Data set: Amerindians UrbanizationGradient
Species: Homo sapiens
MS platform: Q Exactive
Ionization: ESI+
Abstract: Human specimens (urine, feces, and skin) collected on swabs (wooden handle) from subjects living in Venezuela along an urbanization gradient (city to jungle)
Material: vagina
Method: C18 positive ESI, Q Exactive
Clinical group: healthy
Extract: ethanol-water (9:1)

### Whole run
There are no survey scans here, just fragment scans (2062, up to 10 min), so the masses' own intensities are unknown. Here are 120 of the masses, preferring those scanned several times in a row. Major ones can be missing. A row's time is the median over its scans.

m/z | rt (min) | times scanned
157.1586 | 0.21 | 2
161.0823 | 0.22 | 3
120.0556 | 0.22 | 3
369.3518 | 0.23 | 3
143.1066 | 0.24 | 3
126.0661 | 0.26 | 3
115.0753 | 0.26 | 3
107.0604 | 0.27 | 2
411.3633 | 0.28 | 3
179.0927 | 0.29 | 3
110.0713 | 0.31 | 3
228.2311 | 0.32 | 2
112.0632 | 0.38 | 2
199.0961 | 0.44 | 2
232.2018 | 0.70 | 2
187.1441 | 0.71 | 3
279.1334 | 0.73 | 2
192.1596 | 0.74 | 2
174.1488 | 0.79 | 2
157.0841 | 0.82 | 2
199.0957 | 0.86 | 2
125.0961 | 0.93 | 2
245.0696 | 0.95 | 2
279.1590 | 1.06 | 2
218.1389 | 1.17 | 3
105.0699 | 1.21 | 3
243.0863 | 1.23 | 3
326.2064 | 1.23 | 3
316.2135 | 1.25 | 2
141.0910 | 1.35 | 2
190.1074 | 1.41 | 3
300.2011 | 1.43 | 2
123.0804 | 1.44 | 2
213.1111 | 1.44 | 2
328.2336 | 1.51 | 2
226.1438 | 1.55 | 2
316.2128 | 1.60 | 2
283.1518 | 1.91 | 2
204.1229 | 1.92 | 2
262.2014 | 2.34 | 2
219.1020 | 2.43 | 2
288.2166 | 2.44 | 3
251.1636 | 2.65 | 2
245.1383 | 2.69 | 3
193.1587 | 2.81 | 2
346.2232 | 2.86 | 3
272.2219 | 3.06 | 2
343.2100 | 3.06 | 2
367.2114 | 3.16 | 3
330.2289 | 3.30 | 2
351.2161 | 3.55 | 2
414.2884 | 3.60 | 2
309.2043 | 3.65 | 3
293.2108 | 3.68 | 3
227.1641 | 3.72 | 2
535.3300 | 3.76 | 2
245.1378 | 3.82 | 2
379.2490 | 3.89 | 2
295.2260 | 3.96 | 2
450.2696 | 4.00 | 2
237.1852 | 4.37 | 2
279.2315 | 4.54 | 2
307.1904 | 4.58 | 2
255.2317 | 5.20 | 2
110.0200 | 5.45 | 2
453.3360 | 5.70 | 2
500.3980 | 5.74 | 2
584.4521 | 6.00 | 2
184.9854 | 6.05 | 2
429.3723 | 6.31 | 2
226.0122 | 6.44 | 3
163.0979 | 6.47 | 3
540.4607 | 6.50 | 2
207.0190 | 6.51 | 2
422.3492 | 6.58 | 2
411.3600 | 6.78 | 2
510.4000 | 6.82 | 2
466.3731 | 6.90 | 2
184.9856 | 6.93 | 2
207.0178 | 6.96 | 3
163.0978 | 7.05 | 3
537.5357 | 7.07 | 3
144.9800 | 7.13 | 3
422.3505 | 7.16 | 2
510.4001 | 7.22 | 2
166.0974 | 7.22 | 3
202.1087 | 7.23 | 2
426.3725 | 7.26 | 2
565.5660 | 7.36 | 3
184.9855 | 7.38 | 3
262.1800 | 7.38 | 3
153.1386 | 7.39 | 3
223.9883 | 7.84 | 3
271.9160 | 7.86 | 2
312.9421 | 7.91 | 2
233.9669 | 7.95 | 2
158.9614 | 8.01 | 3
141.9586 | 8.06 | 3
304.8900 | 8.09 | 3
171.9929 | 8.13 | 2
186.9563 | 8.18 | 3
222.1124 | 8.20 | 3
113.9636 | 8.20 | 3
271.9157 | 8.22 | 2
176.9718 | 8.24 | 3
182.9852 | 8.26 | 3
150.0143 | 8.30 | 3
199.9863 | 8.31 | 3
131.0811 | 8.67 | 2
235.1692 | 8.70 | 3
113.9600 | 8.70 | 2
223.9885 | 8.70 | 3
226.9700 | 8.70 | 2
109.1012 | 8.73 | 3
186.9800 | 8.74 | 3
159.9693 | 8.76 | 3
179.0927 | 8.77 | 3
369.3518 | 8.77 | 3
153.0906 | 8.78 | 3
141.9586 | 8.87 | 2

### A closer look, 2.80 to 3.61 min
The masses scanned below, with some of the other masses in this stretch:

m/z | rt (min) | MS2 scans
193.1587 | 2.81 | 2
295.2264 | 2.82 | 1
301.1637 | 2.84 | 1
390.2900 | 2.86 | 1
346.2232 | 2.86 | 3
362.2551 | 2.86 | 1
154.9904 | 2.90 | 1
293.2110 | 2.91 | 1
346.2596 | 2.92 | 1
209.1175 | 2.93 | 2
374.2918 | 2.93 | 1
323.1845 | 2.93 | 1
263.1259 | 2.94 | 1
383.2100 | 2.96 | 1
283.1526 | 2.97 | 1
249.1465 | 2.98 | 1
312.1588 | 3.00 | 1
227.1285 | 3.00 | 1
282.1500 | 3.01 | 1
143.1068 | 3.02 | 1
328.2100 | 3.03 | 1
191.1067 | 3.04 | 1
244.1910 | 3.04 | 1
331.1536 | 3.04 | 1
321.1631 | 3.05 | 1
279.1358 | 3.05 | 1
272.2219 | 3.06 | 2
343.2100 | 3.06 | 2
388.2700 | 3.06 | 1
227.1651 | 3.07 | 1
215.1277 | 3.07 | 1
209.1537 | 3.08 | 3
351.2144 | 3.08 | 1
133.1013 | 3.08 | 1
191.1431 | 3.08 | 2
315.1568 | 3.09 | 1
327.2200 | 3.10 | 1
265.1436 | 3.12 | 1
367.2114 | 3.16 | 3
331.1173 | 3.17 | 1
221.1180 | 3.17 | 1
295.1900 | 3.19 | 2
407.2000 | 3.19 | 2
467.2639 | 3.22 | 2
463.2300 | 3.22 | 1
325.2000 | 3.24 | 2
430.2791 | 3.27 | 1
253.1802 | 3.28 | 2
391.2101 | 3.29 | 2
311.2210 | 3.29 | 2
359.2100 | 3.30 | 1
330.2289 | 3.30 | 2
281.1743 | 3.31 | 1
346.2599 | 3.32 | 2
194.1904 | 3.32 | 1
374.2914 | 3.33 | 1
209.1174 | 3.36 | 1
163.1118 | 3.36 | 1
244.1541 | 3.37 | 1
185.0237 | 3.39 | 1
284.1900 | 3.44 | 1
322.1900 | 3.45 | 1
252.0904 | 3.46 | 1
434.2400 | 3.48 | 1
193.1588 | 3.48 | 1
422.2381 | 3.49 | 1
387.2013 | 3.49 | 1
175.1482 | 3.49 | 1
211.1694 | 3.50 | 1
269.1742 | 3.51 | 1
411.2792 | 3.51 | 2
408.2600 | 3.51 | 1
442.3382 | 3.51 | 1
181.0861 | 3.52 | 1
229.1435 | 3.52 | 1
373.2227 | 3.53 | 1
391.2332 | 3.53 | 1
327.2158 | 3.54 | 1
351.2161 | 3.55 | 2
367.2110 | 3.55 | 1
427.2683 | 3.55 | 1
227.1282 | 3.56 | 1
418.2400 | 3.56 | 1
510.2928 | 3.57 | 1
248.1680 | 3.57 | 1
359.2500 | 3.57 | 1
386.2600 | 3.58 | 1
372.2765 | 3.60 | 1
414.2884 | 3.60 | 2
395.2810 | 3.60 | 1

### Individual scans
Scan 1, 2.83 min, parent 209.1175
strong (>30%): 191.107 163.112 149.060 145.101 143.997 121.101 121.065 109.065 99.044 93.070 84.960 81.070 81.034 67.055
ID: The ion is C12H17O3+. (p = 0.99).
Peaks:
  67.055 C5H7+ (C7H10O3 lost)
  81.034 C5H5O+ (C7H12O2 lost)
  81.070 C6H9+ (C6H8O3 lost)
  93.070 C7H9+ (C5H8O3 lost)
  99.044 C5H7O2+ (C7H10O lost)
  109.065 C7H9O+ (C5H8O2 lost)
  121.065 C8H9O+ (C4H8O2 lost)
  145.101 C11H13+ (CH2O2 + H2O lost)
  149.060 C9H9O2+ (C3H8O lost)
  163.112 C11H15O+ (CH2O2 lost)
  191.107 C12H15O2+ (H2O lost)

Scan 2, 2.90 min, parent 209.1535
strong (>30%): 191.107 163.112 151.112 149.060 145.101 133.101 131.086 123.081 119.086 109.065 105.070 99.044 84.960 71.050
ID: Ion C13H21O2+, likely [M+H]+ of C13H20O2; structure open. (p = 0.75).
Peaks:
  71.050 C4H7O+ (C9H14O lost)
  99.044 C5H7O2+ (C8H14 lost)
  105.070 C8H9+ (C5H12O2 lost)
  109.065 C7H9O+ (C6H12O lost)
  119.086 C9H11+ (C4H10O2 lost)
  123.081 C8H11O+ (C5H10O lost)
  131.086 C10H11+
  133.101 C10H13+ (C3H8O2 lost)
  145.101 C11H13+
  151.112 C10H15O+ (C3H6O lost)
  163.112 C11H15O+ (C2H6O lost)
Possible structures for C13H20O2 [M+H]+ (probability):
  CC(=O)C=CC12OC1(C)CCCC2(C)C 8%
  CC(=O)C=CC1C(C)=CC(O)CC1(C)C 5%
  CC(=O)C=CC1C(C)=CCC(O)C1(C)C 5%
  not listed 82%

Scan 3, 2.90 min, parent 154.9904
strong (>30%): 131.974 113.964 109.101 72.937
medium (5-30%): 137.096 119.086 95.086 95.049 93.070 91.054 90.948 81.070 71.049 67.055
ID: Likely iron adduct ion: FeC4H7N2O+. (p = 0.95)

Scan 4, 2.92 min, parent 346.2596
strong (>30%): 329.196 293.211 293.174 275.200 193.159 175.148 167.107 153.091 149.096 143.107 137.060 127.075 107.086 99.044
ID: Ion C18H36NO5+, likely [M+NH4]+ of C18H32O5; structure open. (p = 0.88).
Peaks:
  99.044 C5H7O2+
  107.086 C8H11+
  127.075 C7H11O2+
  137.060 C8H9O2+
  143.107 C8H15O2+
  149.096 C10H13O+
  153.091 C9H13O2+
  167.107 C10H15O2+
  175.148 C13H19+
  275.200 C18H27O2+
  293.211 C18H29O3+ (2 H2O + NH3 lost)

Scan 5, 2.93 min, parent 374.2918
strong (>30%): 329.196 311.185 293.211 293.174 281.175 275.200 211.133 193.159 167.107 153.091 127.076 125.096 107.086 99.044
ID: By mass alone: 107.086 C8H11+. Formula: undetermined. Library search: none.

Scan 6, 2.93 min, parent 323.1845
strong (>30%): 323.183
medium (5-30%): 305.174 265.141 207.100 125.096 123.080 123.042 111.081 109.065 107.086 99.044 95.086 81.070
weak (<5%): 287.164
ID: Precursor loses H2O to 305.174, 2 H2O to 287.164. By mass alone: 109.065 C7H9O+, 107.086 C8H11+, 95.086 C7H11+, 81.070 C6H9+. Ranked ion formulas (unconfirmed): C16H28NaO5+, score 0.10. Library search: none.

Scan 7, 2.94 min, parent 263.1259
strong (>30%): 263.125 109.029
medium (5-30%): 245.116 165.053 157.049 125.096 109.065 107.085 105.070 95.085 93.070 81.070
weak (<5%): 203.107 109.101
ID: The ion is C13H20NaO4+. This ion alone may not settle the call. (p = 0.94).
Peaks:
  81.070 C6H9+ (C7H11NaO4 lost)
  93.070 C7H9+ (C6H11NaO4 lost)
  95.085 C7H11+ (C6H9NaO4 lost)
  105.070 C8H9+ (C5H11NaO4 lost)
  107.085 C8H11+ (C5H9NaO4 lost)
  109.029 C6H5O2+ (C7H15NaO2 lost)
  109.065 C7H9O+ (C6H11NaO3 lost)
  109.101 C8H13+ (C5H7NaO4 lost)
  125.096 C8H13O+ (C5H7NaO3 lost)
  157.049 C7H9O4+ (C6H11Na lost)
  165.053 C7H10NaO3+ (C6H10O lost)
  203.107 C13H15O2+
  245.116 C13H18NaO3+ (H2O lost)
  263.125 C13H20NaO4+ (precursor)

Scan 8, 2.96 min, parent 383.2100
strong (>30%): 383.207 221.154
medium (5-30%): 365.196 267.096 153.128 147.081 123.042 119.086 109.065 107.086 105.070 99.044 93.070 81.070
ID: By mass alone: 153.128 C10H17O+, 119.086 C9H11+, 109.065 C7H9O+, 107.086 C8H11+, 105.070 C8H9+, 93.070 C7H9+, 81.070 C6H9+. Ranked ion formulas (unconfirmed): C21H27N4O3+, score 0.08. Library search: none.

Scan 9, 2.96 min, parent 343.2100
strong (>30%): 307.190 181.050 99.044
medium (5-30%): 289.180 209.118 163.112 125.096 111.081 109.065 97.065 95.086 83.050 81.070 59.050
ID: Ion C18H31O6+, likely [M+H]+ of C18H30O6; structure open. (p = 0.80).
Peaks:
  59.050 C3H7O+
  81.070 C6H9+
  83.050 C5H7O+
  95.086 C7H11+
  97.065 C6H9O+
  99.044 C5H7O2+
  109.065 C7H9O+
  111.081 C7H11O+
  125.096 C8H13O+
  163.112 C11H15O+ (C7H16O5 lost)
  181.050 C9H9O4+
  209.118 C12H17O3+ (C6H14O3 lost)
  289.180 C18H25O3+ (3 H2O lost)
  307.190 C18H27O4+ (2 H2O lost)

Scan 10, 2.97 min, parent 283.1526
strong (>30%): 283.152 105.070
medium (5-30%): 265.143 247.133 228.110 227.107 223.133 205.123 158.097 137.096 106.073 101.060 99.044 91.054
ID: Precursor loses H2O to 265.143. Ranked ion formulas (unconfirmed): C15H23O5+, score 0.74. Under C15H23O5+: peaks explained: 265.143 C15H21O4+, 247.133 C15H19O3+, 223.133 C13H19O3+, 205.123 C13H17O2+, 137.096 C9H13O+, 105.070 C8H9+, 101.060 C5H9O2+, 99.044 C5H7O2+, 91.054 C7H7+. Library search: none.

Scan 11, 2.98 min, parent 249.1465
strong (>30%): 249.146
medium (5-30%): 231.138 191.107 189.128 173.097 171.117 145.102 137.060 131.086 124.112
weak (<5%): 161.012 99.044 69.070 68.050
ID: By mass alone: 124.112 C8H14N+, 69.070 C5H9+, 68.050 C4H6N+. Formula: undetermined. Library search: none.

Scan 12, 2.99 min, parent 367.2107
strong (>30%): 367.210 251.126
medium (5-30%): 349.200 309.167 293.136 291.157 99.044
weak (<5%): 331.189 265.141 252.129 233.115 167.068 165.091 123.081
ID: Likely magnesium adduct ion: MgC16H36O5Cl+. (p = 0.67)

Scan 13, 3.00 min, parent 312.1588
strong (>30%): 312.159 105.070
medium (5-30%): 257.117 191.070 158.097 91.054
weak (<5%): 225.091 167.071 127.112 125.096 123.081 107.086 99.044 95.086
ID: Ranked ion formulas (unconfirmed): C19H22NO3+, score 0.80. If right, neutral C19H21NO3, [M+H]+. Under C19H22NO3+: peaks explained: 257.117 C16H17O3+, 225.091 C15H13O2+, 191.070 C11H11O3+, 167.071 C9H11O3+, 158.097 C11H12N+, 127.112 C8H15O+, 125.096 C8H13O+, 123.081 C8H11O+, 107.086 C8H11+, 105.070 C8H9+, 99.044 C5H7O2+, 95.086 C7H11+, 91.054 C7H7+. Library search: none.

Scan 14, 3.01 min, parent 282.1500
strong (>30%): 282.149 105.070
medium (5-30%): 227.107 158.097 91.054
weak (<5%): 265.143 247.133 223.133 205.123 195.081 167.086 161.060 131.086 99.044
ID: Tentative composition C18H20NO2+. (p = 0.72).
Peaks:
  91.054 C7H7+ (C11H13NO2 lost)
  99.044 C5H7O2+ (C13H13N lost)
  105.070 C8H9+ (C10H11NO2 lost)
  158.097 C11H12N+ (C7H8O2 lost)
  161.060 C10H9O2+ (C8H11N lost)
  167.086 C13H11+ (C5H9NO2 lost)
  195.081 C14H11O+ (C4H9NO lost)
  227.107 C15H15O2+ (C3H5N lost)
  282.149 C18H20NO2+ (precursor)

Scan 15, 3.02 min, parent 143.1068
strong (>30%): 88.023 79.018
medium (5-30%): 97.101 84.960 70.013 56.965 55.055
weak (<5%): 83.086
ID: Ion C8H15O2+, likely [M+H]+ of C8H14O2; structure open. Much of the strong signal is not assigned to this ion.

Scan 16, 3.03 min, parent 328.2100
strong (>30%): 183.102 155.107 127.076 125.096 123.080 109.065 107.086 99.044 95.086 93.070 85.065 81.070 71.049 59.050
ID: By mass alone: 127.076 C7H11O2+, 109.065 C7H9O+, 107.086 C8H11+, 95.086 C7H11+, 93.070 C7H9+, 81.070 C6H9+, 71.049 C4H7O+, 59.050 C3H7O+. Ranked ion formulas (unconfirmed): C17H30NO5+, score 0.37. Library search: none. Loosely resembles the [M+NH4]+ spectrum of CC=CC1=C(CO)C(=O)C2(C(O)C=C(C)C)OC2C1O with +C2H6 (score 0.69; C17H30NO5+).

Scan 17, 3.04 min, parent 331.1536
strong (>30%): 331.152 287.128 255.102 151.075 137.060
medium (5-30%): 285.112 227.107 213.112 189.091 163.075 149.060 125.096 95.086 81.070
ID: Precursor loses C2H6O to 285.112. By mass alone: 95.086 C7H11+, 81.070 C6H9+. Formula: undetermined. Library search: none.

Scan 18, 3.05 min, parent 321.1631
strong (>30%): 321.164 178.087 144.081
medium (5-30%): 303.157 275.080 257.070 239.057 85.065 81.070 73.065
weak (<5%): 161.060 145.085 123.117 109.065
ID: By mass alone: 144.081 C10H10N+, 81.070 C6H9+, 73.065 C4H9O+. Ranked ion formulas (unconfirmed): C17H25N2O2S+, score 0.19. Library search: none.

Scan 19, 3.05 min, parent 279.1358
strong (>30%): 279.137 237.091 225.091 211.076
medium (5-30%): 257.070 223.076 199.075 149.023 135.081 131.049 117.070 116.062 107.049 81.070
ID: Tentatively Oc1ccc2cc1Oc1ccc(cc1)CCC=CC=CC2 or a related isomer (C19H18O2, [M+H]+). (p = 0.51).
Peaks:
  81.070 C6H9+ (C13H10O2 lost)
  107.049 C7H7O+ (C12H12O lost)
  117.070 C9H9+ (C10H10O2 lost)
  131.049 C9H7O+ (C10H12O lost)
  135.081 C9H11O+ (C10H8O lost)
  199.075 C13H11O2+ (C6H8 lost)
  211.076 C14H11O2+ (C5H8 lost)
  223.076 C15H11O2+ (C4H8 lost)
  225.091 C15H13O2+ (C4H6 lost)
  237.091 C16H13O2+ (C3H6 lost)
  279.137 C19H19O2+ (precursor)
Possible structures for C19H18O2 [M+H]+ (probability):
  Oc1ccc2cc1Oc1ccc(cc1)CCC=CC=CC2 41%
  Oc1ccc2cc1-c1cc(ccc1O)CCC=CC=CC2 3%
  not listed 56%

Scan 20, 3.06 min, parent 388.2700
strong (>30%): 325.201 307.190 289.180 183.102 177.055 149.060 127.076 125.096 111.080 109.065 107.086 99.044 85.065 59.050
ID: The ion is C20H38NO6+. A better scan would help confirm this. (p = 0.93).
Peaks:
  59.050 C3H7O+
  85.065 C5H9O+
  99.044 C5H7O2+
  107.086 C8H11+
  109.065 C7H9O+
  111.080 C7H11O+
  125.096 C8H13O+
  127.076 C7H11O2+
  149.060 C9H9O2+
  177.055 C10H9O3+
  183.102 C10H15O3+
  289.180 C18H25O3+
  307.190 C18H27O4+
  325.201 C18H29O5+

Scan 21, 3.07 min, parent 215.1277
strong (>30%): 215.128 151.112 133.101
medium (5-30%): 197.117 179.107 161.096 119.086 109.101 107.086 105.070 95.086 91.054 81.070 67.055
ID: A weak lead: FA 11:2;O2, C11H18O4, [M+H]+. (p = 0.60).
Peaks:
  67.055 C5H7+ (C6H12O4 lost)
  81.070 C6H9+ (C5H10O4 lost)
  91.054 C7H7+
  95.086 C7H11+ (C4H8O4 lost)
  105.070 C8H9+
  107.086 C8H11+ (C3H8O4 lost)
  109.101 C8H13+ (C3H6O4 lost)
  119.086 C9H11+
  133.101 C10H13+
  151.112 C10H15O+ (CH2O2 + H2O lost)
  161.096 C11H13O+ (3 H2O lost)
  179.107 C11H15O2+ (2 H2O lost)
  197.117 C11H17O3+ (H2O lost)
  215.128 C11H19O4+ (precursor)

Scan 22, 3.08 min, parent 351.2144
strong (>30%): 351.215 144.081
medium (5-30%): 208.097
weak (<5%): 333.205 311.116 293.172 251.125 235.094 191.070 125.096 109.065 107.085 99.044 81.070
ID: Tentative composition C20H31O5+. A better scan would help confirm this.

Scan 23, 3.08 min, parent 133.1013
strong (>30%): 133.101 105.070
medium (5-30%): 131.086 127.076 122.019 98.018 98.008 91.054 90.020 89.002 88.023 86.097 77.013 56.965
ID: Precursor loses C2H4 to 105.070, C3H6 to 91.054. By mass alone: 131.086 C10H11+, 105.070 C8H9+, 91.054 C7H7+. Possible markers: 91.054 (benzyl or tropylium). Formula: undetermined. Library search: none.

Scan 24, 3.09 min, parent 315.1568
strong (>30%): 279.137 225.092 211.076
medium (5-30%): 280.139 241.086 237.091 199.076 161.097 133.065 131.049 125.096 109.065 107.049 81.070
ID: The ion is C17H24NaO4+. This ion alone may not settle the call.

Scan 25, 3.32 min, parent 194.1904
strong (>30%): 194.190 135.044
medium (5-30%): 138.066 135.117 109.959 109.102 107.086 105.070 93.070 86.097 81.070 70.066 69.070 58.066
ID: The ion is C13H24N+. (p = 0.98).
Peaks:
  58.066 C3H8N+ (C10H16 lost)
  69.070 C5H9+ (C8H15N lost)
  70.066 C4H8N+ (C9H16 lost)
  81.070 C6H9+ (C7H15N lost)
  86.097 C5H12N+ (C8H12 lost)
  93.070 C7H9+ (C6H15N lost)
  105.070 C8H9+
  107.086 C8H11+ (C5H13N lost)
  109.102 C8H13+ (C5H11N lost)
  135.117 C10H15+ (C3H9N lost)
  194.190 C13H24N+ (precursor)

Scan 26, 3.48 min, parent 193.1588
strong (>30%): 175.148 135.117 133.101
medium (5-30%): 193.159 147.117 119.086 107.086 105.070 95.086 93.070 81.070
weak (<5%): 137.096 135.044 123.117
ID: Ion C13H21O+, likely [M+H]+ of C13H20O; structure open. (p = 0.80).
Peaks:
  81.070 C6H9+ (C7H12O lost)
  93.070 C7H9+ (C6H12O lost)
  95.086 C7H11+ (C6H10O lost)
  105.070 C8H9+ (C5H12O lost)
  107.086 C8H11+ (C5H10O lost)
  119.086 C9H11+ (C4H10O lost)
  133.101 C10H13+ (C3H8O lost)
  135.117 C10H15+ (C3H6O lost)
  137.096 C9H13O+ (C4H8 lost)
  147.117 C11H15+ (C2H6O lost)
  175.148 C13H19+ (H2O lost)
  193.159 C13H21O+ (precursor)
Possible structures for C13H20O [M+H]+ (probability):
  Ionone, CC(=O)C=CC1C(C)=CCCC1(C)C 10%
  1-(3-methyl-6-prop-1-en-2-ylcyclohex-2-en-1-yl)propan-2-one, C=C(C)C1CCC(C)=CC1CC(C)=O 5%
  pseudoionone, CC(=O)C=CC=C(C)CCC=C(C)C 4%
  not listed 81%

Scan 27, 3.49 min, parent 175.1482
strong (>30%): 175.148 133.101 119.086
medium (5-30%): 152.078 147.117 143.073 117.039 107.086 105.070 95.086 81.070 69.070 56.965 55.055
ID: Appears at about the same time as scan 26, and the two masses fit one molecule, C13H20O, as [M+H]+ there and [M+H-H2O]+ here. That would make the ion C13H19+.
Peaks:
  55.055 C4H7+ (C9H12 lost)
  69.070 C5H9+ (C8H10 lost)
  81.070 C6H9+ (C7H10 lost)
  95.086 C7H11+ (C6H8 lost)
  105.070 C8H9+ (C5H10 lost)
  107.086 C8H11+ (C5H8 lost)
  119.086 C9H11+ (C4H8 lost)
  133.101 C10H13+ (C3H6 lost)
  147.117 C11H15+ (C2H4 lost)
  175.148 C13H19+ (precursor)

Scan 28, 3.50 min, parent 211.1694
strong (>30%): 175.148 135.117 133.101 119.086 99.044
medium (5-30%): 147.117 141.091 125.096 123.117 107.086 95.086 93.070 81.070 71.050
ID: Ion C13H23O2+, likely [M+H]+ of C13H22O2; structure open. (p = 0.97).
Peaks:
  71.050 C4H7O+ (C9H16O lost)
  81.070 C6H9+ (C7H14O2 lost)
  93.070 C7H9+ (C6H14O2 lost)
  95.086 C7H11+ (C6H12O2 lost)
  99.044 C5H7O2+ (C8H16 lost)
  107.086 C8H11+ (C5H12O2 lost)
  123.117 C9H15+ (C4H8O2 lost)
  125.096 C8H13O+ (C5H10O lost)
  133.101 C10H13+
  135.117 C10H15+ (C3H8O2 lost)
  141.091 C8H13O2+ (C5H10 lost)
  147.117 C11H15+
  175.148 C13H19+ (2 H2O lost)

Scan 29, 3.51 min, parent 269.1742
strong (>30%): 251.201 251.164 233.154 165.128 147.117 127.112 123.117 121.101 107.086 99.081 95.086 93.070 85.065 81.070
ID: The ion is C15H25O4+. (p = 1.00).
Peaks:
  81.070 C6H9+ (C9H16O4 lost)
  85.065 C5H9O+ (C10H16O3 lost)
  93.070 C7H9+ (C8H16O4 lost)
  95.086 C7H11+ (C8H14O4 lost)
  99.081 C6H11O+ (C9H14O3 lost)
  107.086 C8H11+ (C7H14O4 lost)
  123.117 C9H15+ (C6H10O4 lost)
  127.112 C8H15O+ (C7H10O3 lost)
  147.117 C11H15+ (C4H10O4 lost)
  165.128 C11H17O+ (C4H8O3 lost)
  233.154 C15H21O2+ (2 H2O lost)
  251.164 C15H23O3+ (H2O lost)

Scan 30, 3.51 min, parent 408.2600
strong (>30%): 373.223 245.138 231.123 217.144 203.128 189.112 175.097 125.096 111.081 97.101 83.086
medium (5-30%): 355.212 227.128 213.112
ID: Ion C19H38NO8+, likely [M+NH4]+ of C19H34O8; structure open. (p = 0.99).
Peaks:
  83.086 C6H11+
  97.101 C7H13+
  111.081 C7H11O+
  125.096 C8H13O+
  175.097 C8H15O4+
  189.112 C9H17O4+
  203.128 C10H19O4+
  213.112 C11H17O4+
  217.144 C11H21O4+ (C8H17NO4 lost)
  231.123 C11H19O5+ (C8H19NO3 lost)
  245.138 C12H21O5+ (C7H17NO3 lost)
  355.212 C19H31O6+ (2 H2O + NH3 lost)
  373.223 C19H33O7+ (H2O + NH3 lost)

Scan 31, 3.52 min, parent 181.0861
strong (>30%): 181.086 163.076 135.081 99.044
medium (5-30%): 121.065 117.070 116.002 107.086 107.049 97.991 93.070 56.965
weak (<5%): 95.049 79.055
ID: The ion is C10H13O3+. (p = 1.00).
Peaks:
  79.055 C6H7+ (C4H6O3 lost)
  93.070 C7H9+ (C3H4O3 lost)
  95.049 C6H7O+ (C4H6O2 lost)
  99.044 C5H7O2+ (C5H6O lost)
  107.049 C7H7O+ (C3H6O2 lost)
  107.086 C8H11+ (C2H2O3 lost)
  117.070 C9H9+ (CH2O2 + H2O lost)
  121.065 C8H9O+ (C2H4O2 lost)
  135.081 C9H11O+ (CH2O2 lost)
  163.076 C10H11O2+ (H2O lost)
  181.086 C10H13O3+ (precursor)

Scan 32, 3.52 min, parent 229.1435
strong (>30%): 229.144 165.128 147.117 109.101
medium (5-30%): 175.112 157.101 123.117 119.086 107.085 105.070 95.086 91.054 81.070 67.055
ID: [M+H]+ of C12H20O4. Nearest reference: FA 12:2;O2; the fit is partial. Only the carbons, unsaturation and extra oxygens of the chain are known. (fatty acid).
Peaks:
  67.055 C5H7+ (C7H14O4 lost)
  81.070 C6H9+ (C6H12O4 lost)
  91.054 C7H7+
  95.086 C7H11+ (C5H10O4 lost)
  105.070 C8H9+
  107.085 C8H11+ (C4H10O4 lost)
  109.101 C8H13+ (C4H8O4 lost)
  119.086 C9H11+
  123.117 C9H15+ (C3H6O4 lost)
  147.117 C11H15+
  157.101 C12H13+
  165.128 C11H17O+ (CH2O2 + H2O lost)
  175.112 C12H15O+ (3 H2O lost)
  229.144 C12H21O4+ (precursor)

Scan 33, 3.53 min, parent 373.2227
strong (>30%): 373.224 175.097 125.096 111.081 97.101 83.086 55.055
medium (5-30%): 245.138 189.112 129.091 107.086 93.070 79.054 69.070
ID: Appears at about the same time as scan 30, and together they fit one molecule, C19H34O8, as [M+NH4]+ there and [M+H-H2O]+ here. So this ion is probably C19H33O7+.
Peaks:
  55.055 C4H7+
  69.070 C5H9+
  79.054 C6H7+
  83.086 C6H11+
  93.070 C7H9+
  97.101 C7H13+
  107.086 C8H11+
  111.081 C7H11O+
  125.096 C8H13O+
  129.091 C7H13O2+
  175.097 C8H15O4+ (C11H18O3 lost)
  189.112 C9H17O4+ (C10H16O3 lost)
  245.138 C12H21O5+ (C7H12O2 lost)
  373.224 C19H33O7+ (precursor)

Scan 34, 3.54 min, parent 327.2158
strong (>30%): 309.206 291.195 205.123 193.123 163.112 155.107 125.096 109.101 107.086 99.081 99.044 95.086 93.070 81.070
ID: The ion is C18H31O5+. (p = 0.96).
Peaks:
  81.070 C6H9+
  93.070 C7H9+
  95.086 C7H11+
  99.044 C5H7O2+
  99.081 C6H11O+
  107.086 C8H11+
  109.101 C8H13+
  125.096 C8H13O+
  155.107 C9H15O2+ (C9H16O3 lost)
  163.112 C11H15O+ (C7H16O4 lost)
  193.123 C12H17O2+ (C6H14O3 lost)
  291.195 C18H27O3+ (2 H2O lost)
  309.206 C18H29O4+ (H2O lost)

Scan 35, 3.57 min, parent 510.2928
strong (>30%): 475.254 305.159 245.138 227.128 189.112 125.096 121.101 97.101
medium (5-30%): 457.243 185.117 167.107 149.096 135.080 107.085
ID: Ion C23H44NO11+, likely [M+NH4]+ of C23H40O11; structure open. (p = 0.98).
Peaks:
  97.101 C7H13+
  107.085 C8H11+
  125.096 C8H13O+
  135.080 C9H11O+
  149.096 C10H13O+
  167.107 C10H15O2+
  185.117 C10H17O3+
  189.112 C9H17O4+
  227.128 C12H19O4+
  245.138 C12H21O5+
  305.159 C14H25O7+
  457.243 C23H37O9+ (2 H2O + NH3 lost)
  475.254 C23H39O10+ (H2O + NH3 lost)

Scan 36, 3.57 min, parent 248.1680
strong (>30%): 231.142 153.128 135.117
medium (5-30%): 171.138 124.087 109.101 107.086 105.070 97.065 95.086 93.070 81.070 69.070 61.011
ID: The ion is C12H26NO2S+. (p = 0.98).
Peaks:
  61.011 C2H5S+ (C10H21NO2 lost)
  69.070 C5H9+ (C7H17NO2S lost)
  81.070 C6H9+
  93.070 C7H9+
  95.086 C7H11+
  97.065 C6H9O+
  105.070 C8H9+
  107.086 C8H11+
  109.101 C8H13+
  135.117 C10H15+
  153.128 C10H17O+
  171.138 C10H19O2+ (C2H7NS lost)
  231.142 C12H23O2S+ (NH3 lost)

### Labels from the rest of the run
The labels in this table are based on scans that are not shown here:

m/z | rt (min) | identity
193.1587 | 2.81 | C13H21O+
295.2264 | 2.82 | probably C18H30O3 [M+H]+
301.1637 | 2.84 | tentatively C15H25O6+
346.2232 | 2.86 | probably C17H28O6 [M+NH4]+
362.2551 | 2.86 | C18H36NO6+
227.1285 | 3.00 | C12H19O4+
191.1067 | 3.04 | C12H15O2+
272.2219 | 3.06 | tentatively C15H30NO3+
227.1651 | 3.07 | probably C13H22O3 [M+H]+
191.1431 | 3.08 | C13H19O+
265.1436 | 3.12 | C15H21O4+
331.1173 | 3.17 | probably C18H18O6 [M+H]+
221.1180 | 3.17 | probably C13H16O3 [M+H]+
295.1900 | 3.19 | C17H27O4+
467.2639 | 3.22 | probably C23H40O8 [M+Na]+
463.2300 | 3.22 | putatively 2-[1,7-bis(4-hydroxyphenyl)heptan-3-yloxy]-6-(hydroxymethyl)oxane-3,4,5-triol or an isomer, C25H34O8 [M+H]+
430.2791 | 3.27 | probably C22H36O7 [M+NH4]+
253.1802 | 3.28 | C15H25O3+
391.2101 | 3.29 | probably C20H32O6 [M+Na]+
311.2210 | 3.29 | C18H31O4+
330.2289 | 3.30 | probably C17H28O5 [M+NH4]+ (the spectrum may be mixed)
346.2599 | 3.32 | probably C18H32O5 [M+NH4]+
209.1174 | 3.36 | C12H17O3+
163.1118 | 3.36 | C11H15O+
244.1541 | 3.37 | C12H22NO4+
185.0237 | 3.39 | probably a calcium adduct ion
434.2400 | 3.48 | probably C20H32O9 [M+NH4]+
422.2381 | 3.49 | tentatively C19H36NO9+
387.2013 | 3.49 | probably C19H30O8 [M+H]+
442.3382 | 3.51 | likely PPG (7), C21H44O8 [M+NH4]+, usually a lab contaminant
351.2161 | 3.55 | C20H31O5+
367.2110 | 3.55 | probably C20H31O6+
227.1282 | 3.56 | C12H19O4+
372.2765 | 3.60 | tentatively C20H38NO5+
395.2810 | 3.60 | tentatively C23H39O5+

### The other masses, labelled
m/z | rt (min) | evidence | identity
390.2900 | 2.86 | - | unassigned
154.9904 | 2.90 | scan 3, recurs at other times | probably an iron adduct ion (perhaps background, or a peak's tail)
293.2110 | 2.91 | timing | probably [M+H-2H2O]+ of the molecule that gives 346.2596 (C18H32O5)
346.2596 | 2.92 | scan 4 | probably C18H32O5 [M+NH4]+
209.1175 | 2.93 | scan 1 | C12H17O3+
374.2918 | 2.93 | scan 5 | unassigned
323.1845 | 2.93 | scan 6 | unassigned
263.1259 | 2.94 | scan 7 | probably C13H20NaO4+
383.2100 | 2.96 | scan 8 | unassigned
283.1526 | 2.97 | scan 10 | unassigned
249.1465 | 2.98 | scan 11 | unassigned
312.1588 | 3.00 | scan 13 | unassigned
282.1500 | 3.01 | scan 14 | tentatively C18H20NO2+
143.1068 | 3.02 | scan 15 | probably C8H14O2 [M+H]+ (the spectrum may be mixed)
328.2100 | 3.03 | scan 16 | unassigned
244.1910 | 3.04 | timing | probably [M+NH4]+ of the molecule that gives 227.1651 (C13H22O3)
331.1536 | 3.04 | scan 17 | unassigned
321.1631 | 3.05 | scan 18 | unassigned
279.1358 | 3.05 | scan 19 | tentatively Oc1ccc2cc1Oc1ccc(cc1)CCC=CC=CC2 or an isomer, C19H18O2 [M+H]+
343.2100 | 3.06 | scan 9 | probably C18H30O6 [M+H]+
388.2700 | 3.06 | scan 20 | probably C20H38NO6+
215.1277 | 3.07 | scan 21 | tentatively FA 11:2;O2, C11H18O4 [M+H]+
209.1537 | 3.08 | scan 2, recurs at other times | probably C13H20O2 [M+H]+ (perhaps background, or a peak's tail)
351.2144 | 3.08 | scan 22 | tentatively C20H31O5+
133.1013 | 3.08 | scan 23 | unassigned
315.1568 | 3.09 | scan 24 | probably C17H24NaO4+
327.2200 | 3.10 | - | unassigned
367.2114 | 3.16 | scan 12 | probably a magnesium adduct ion
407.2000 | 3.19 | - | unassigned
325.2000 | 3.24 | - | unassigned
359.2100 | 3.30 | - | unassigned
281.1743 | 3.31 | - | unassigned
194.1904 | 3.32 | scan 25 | C13H24N+
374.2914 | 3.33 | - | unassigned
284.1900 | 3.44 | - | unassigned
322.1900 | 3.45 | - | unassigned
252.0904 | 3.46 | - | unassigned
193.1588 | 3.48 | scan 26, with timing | probably [M+H-H2O]+ of the molecule that gives 211.1694 (C13H22O2)
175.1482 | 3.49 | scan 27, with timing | probably [M+H-2H2O]+ of the molecule that gives 211.1694 (C13H22O2)
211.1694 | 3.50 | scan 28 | probably C13H22O2 [M+H]+
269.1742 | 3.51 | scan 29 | C15H25O4+
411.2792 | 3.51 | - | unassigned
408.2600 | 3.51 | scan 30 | probably C19H34O8 [M+NH4]+
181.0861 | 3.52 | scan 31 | C10H13O3+
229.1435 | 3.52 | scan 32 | tentatively FA 12:2;O2 or an isomer, C12H20O4 [M+H]+
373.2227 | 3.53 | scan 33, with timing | probably [M+H-H2O]+ of the molecule that gives 408.2600 (C19H34O8)
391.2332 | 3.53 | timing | probably [M+H]+ of the molecule that gives 408.2600 (C19H34O8)
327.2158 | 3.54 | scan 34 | C18H31O5+
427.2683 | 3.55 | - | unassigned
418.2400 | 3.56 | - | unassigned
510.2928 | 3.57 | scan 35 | probably C23H40O11 [M+NH4]+
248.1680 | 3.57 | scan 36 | C12H26NO2S+
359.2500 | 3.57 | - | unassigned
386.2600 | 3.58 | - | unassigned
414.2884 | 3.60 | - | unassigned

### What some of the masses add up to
- At 2.92 min, 2 masses probably come from one molecule, C18H32O5: 346.2596 [M+NH4]+ and 293.2110 [M+H-2H2O]+.
- At 3.07 min, 2 masses probably come from one molecule, C13H22O3: 227.1651 [M+H]+ and 244.1910 [M+NH4]+.
- At 3.50 min, 3 masses probably come from one molecule, C13H22O2: 211.1694 [M+H]+, 193.1588 [M+H-H2O]+ and 175.1482 [M+H-2H2O]+.
- At 3.51 min, 3 masses probably come from one molecule, C19H34O8: 408.2600 [M+NH4]+, 391.2332 [M+H]+ and 373.2227 [M+H-H2O]+.